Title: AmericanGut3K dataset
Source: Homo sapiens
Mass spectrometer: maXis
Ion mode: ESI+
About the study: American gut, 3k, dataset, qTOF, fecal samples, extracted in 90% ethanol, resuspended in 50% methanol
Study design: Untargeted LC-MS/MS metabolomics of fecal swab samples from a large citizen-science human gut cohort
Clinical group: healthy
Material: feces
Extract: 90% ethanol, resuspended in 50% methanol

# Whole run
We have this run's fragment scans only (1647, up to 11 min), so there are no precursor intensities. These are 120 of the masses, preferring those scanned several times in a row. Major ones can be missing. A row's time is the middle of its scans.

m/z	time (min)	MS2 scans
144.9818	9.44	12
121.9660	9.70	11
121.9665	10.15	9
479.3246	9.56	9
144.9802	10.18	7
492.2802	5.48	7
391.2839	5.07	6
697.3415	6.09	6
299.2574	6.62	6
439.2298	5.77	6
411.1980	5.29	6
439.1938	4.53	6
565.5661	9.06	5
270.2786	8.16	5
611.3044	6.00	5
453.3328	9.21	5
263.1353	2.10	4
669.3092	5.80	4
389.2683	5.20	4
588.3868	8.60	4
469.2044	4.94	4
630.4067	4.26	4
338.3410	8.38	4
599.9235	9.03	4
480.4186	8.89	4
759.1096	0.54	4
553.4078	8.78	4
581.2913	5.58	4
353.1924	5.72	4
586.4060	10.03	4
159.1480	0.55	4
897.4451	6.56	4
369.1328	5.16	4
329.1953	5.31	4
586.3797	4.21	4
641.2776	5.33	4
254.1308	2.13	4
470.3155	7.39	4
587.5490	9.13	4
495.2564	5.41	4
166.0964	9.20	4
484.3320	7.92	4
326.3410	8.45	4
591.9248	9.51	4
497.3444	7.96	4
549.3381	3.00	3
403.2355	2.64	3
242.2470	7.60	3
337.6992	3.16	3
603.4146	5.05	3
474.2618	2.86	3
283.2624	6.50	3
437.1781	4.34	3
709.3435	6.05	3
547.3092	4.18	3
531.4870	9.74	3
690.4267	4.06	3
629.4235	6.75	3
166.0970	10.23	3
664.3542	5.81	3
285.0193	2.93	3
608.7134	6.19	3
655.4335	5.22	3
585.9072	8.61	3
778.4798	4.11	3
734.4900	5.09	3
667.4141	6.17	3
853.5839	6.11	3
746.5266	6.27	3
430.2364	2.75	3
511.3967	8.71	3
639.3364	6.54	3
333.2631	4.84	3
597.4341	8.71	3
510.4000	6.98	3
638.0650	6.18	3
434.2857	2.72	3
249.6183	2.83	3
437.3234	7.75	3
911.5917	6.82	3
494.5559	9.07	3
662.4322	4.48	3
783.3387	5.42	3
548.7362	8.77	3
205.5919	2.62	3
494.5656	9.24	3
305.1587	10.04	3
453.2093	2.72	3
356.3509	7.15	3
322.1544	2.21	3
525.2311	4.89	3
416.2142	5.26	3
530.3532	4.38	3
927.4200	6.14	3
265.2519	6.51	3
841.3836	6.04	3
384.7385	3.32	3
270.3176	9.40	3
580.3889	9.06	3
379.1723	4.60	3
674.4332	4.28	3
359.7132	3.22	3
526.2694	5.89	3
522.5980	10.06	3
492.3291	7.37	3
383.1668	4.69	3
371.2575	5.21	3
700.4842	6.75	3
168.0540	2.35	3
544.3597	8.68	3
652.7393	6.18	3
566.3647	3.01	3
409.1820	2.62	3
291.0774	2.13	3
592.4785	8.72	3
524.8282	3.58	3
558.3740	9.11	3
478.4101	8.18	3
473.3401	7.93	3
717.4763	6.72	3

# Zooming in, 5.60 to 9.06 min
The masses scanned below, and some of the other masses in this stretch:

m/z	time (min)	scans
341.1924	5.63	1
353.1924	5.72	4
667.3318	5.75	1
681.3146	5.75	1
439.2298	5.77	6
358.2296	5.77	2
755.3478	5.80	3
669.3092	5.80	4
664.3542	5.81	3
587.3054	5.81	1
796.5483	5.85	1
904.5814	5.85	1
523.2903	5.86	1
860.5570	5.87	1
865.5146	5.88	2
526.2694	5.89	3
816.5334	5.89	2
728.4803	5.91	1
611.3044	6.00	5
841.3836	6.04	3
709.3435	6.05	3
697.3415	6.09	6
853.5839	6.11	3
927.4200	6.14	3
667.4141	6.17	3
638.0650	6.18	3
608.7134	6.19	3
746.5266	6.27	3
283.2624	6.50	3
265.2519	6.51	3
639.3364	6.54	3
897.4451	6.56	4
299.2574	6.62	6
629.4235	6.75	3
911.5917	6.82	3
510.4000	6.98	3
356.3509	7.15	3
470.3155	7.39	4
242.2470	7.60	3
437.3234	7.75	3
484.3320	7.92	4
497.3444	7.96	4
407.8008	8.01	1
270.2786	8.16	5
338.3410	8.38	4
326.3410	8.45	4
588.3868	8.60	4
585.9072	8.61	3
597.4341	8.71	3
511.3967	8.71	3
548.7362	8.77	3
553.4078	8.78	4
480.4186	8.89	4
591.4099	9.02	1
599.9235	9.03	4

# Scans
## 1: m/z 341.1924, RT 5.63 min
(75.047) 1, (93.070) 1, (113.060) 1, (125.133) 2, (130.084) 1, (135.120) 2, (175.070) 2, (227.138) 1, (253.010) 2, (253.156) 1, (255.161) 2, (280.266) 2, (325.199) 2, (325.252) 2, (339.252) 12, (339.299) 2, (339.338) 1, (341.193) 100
Low-mass fragments fit 125.133 C9H17+, 93.070 C7H9+. Formula: undetermined. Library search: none.

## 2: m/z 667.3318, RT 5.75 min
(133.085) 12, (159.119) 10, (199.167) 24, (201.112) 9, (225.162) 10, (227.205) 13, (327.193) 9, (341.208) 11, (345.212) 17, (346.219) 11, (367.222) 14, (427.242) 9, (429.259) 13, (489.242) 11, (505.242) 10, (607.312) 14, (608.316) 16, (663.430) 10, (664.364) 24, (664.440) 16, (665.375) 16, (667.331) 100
Best ion formula, uncertain: C32H52NaO13+. A better scan would help confirm this.

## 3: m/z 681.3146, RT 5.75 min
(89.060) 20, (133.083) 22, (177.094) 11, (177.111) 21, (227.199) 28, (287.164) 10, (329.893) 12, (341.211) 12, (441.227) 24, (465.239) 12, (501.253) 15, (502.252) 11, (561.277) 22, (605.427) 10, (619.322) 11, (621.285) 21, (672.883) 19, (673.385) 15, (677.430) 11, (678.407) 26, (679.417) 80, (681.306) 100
Precursor loses C6H12O6 to 501.253. Low-mass fragments fit 89.060 C4H9O2+. Often a marker: 89.060 (polyethylene glycol unit); isomers are possible. Formula: undetermined. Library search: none.

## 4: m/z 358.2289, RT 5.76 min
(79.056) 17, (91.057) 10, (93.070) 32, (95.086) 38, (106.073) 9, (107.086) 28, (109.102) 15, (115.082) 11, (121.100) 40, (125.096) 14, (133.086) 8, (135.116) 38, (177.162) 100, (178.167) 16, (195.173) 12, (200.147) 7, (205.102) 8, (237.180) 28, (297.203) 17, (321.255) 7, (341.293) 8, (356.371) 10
Low-mass fragments fit 135.116 C10H15+, 125.096 C8H13O+, 121.100 C9H13+, 107.086 C8H11+, 95.086 C7H11+, 93.070 C7H9+. Formula: undetermined. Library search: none.

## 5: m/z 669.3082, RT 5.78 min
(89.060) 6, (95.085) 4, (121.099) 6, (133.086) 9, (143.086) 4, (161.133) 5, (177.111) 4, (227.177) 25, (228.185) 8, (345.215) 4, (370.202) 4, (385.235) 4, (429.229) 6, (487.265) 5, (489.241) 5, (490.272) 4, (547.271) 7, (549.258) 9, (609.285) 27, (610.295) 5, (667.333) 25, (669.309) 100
Best ion formula, uncertain: C31H50NaO14+.
Peak formulas, by exact mass:
669.309 precursor
609.285 C29H46NaO12+
487.265 C26H40NaO7+
161.133 C12H17+
143.086 C11H11+
95.085 C7H11+
89.060 C4H9O2+

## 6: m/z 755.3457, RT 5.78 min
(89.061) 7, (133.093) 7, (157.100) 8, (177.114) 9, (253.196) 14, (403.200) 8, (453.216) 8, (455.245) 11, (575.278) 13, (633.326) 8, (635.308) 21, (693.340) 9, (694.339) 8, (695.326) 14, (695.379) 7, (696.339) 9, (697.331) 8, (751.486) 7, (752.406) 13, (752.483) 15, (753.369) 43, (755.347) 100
Best ion formula, uncertain: C35H56NaO16+. Another ion of the same compound would help confirm this.
Peak formulas, by exact mass:
755.347 precursor
693.340 C34H54NaO13+
635.308 C33H47O12+
575.278 C29H44NaO10+
455.245 C20H39O11+
253.196 C19H25+
157.100 C12H13+

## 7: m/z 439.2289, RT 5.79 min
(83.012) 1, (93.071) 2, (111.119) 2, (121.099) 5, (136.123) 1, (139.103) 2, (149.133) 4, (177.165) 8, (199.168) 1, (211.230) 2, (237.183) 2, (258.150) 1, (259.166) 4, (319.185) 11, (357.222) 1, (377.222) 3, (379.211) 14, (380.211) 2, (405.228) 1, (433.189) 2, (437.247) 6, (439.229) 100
Best ion formula, uncertain: C21H36NaO8+. A better scan would help confirm this.

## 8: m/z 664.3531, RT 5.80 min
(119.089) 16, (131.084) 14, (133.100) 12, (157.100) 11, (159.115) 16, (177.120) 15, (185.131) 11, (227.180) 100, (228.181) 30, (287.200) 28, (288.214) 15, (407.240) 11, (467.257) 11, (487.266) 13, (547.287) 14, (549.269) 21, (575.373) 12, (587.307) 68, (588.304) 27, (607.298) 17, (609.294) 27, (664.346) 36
Best ion formula, uncertain: C31H54NO14+. Another ion of the same compound would help confirm this.
Peak formulas, by exact mass:
664.346 precursor
609.294 C27H47NO14+•
588.304 C28H46NO12+
587.307 C29H47O12+
549.269 C29H41O10+
547.287 C30H43O9+
487.266 C28H39O7+
407.240 C23H35O6+
287.200 C19H27O2+
227.180 C17H23+
157.100 C12H13+
131.084 C10H11+

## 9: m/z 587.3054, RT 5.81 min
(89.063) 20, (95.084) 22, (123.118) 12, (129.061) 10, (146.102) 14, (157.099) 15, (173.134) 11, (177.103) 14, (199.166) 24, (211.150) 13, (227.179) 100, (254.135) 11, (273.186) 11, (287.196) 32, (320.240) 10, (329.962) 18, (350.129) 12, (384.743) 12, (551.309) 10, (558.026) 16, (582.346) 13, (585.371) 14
Best ion formula, uncertain: C29H47O12+. A better scan would help confirm this.

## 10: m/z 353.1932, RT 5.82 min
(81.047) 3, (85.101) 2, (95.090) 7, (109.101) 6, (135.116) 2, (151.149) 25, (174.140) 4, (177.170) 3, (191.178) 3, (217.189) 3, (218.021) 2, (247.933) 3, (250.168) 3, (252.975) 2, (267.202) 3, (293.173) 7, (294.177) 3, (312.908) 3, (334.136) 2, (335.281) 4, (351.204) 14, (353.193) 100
Best ion formula, uncertain: C17H30NaO6+.

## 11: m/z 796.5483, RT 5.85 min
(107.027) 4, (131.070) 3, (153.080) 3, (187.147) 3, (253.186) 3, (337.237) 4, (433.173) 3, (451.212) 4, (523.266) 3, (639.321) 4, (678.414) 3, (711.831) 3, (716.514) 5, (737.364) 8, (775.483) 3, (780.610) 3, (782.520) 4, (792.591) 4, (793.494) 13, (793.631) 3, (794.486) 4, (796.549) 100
Best ion formula, uncertain: C42H80NNaO9P+. Another ion of the same compound would help confirm this.

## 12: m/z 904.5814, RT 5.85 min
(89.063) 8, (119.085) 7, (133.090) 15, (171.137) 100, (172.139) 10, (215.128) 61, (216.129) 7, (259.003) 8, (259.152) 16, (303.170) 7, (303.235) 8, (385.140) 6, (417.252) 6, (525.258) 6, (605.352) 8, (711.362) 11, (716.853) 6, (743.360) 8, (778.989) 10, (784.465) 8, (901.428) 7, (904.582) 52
Low-mass fragments fit 119.085 C9H11+. Formula: undetermined. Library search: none.

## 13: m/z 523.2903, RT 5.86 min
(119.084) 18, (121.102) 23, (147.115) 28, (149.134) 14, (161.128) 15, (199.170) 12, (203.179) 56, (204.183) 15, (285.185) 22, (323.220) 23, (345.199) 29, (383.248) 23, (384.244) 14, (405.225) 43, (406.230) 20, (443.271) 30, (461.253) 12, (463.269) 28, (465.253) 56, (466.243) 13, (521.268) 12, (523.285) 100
Best ion formula, uncertain: C26H44NaO9+. A better scan would help confirm this.

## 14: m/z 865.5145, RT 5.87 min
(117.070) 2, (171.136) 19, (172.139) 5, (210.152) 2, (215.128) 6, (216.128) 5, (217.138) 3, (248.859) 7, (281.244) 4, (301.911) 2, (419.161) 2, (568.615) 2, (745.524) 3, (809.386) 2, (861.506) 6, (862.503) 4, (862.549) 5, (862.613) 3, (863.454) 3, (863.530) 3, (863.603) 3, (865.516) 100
Low-mass fragments fit 117.070 C9H9+. Formula: undetermined. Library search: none.

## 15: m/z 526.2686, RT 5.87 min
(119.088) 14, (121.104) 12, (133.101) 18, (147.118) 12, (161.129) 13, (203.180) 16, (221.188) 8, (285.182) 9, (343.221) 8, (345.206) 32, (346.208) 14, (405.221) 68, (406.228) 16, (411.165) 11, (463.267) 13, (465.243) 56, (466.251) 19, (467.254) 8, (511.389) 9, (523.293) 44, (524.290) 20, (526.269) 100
Formula: undetermined. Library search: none.

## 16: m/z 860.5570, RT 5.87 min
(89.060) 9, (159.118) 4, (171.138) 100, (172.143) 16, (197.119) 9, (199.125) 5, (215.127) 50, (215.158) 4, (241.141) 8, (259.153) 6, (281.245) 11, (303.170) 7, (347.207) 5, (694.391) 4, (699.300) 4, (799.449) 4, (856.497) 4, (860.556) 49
Low-mass fragments fit 171.138 C10H19O2+, 89.060 C4H9O2+. Formula: undetermined. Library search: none.

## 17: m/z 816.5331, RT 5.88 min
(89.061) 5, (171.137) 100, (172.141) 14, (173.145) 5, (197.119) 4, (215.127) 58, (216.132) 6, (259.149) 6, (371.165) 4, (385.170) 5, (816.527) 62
C39H78NO16+; most likely C39H74O16 as [M+NH4]+. No structure assigned. A better scan would help confirm this.
Peak formulas, by exact mass:
816.527 precursor
385.170 C15H29O11+
371.165 C25H23O3+
259.149 C20H19+
215.127 C11H19O4+
171.137 C10H19O2+

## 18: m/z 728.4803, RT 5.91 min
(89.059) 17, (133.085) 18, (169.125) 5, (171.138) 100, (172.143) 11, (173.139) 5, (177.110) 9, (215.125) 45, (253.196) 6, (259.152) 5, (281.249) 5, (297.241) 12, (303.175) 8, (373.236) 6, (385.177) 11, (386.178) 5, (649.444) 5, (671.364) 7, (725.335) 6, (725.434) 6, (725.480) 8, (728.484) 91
Low-mass fragments fit 173.139 C7H17N4O+, 171.138 C10H19O2+, 89.059 C4H9O2+. Often a marker: 89.059 (polyethylene glycol unit); isomers are possible. Formula: undetermined. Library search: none.

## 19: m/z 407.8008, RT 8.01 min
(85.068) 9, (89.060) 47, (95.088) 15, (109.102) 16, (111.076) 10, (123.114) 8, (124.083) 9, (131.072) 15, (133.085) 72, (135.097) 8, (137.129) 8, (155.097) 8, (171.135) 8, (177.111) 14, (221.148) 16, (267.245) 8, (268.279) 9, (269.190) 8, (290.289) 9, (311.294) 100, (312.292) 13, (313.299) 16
Low-mass fragments fit 109.102 C8H13+, 89.060 C4H9O2+. Often a marker: 89.060 (polyethylene glycol unit); isomers are possible. Formula: undetermined. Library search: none.

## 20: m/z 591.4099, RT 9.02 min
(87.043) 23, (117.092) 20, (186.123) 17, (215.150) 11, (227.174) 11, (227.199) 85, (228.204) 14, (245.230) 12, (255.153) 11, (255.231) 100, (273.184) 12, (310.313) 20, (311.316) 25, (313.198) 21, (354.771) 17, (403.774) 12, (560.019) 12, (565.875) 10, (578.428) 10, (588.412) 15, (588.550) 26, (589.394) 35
Best ion formula, uncertain: C31H59O10+.

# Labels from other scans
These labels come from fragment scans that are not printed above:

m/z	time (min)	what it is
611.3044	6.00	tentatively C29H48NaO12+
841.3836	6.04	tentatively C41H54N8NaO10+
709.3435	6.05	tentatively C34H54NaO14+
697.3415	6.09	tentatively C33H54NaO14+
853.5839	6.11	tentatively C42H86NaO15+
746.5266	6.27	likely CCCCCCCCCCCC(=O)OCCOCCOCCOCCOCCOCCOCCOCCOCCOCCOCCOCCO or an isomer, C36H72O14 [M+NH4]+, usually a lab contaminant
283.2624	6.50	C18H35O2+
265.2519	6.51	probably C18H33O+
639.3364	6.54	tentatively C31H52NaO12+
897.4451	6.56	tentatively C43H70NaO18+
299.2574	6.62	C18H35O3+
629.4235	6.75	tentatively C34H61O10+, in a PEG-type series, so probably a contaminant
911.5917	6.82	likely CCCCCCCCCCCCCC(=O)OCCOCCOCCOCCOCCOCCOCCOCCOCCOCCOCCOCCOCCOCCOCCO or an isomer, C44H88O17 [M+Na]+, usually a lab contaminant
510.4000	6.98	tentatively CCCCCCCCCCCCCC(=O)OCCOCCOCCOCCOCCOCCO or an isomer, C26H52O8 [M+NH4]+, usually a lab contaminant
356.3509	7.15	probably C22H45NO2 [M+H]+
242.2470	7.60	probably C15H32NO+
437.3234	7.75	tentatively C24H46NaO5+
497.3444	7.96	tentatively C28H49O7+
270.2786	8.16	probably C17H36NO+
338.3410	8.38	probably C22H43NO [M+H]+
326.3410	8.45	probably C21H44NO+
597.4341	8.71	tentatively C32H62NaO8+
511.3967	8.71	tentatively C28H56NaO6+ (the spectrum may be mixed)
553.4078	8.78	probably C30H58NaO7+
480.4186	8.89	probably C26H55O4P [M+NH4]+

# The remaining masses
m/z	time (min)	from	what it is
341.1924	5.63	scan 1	unknown
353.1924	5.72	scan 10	tentatively C17H30NaO6+
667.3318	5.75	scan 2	tentatively C32H52NaO13+
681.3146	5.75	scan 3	unknown
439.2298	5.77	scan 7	tentatively C21H36NaO8+
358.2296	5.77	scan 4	unknown
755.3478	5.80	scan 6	tentatively C35H56NaO16+
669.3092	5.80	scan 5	tentatively C31H50NaO14+
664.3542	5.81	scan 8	tentatively C31H54NO14+
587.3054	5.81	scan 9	tentatively C29H47O12+
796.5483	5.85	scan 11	tentatively C42H80NNaO9P+
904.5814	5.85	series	probably a PEG-type polymer or detergent, one of a series 44.026 Da apart in neutral mass
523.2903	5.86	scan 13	tentatively C26H44NaO9+
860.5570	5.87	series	probably a PEG-type polymer or detergent, one of a series 44.026 Da apart in neutral mass
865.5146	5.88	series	probably a PEG-type polymer or detergent, one of a series 44.026 Da apart in neutral mass
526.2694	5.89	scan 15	unknown
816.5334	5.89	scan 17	probably C39H74O16 [M+NH4]+, in a PEG-type series, so probably a contaminant
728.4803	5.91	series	probably a PEG-type polymer or detergent, one of a series 44.026 Da apart in neutral mass
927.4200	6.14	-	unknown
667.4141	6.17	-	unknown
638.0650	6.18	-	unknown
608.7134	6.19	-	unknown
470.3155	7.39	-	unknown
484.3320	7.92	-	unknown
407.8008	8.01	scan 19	unknown
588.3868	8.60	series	probably a PEG-type polymer or detergent, one of a series 44.026 Da apart in neutral mass
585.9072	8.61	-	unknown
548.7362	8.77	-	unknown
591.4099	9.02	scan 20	tentatively C31H59O10+
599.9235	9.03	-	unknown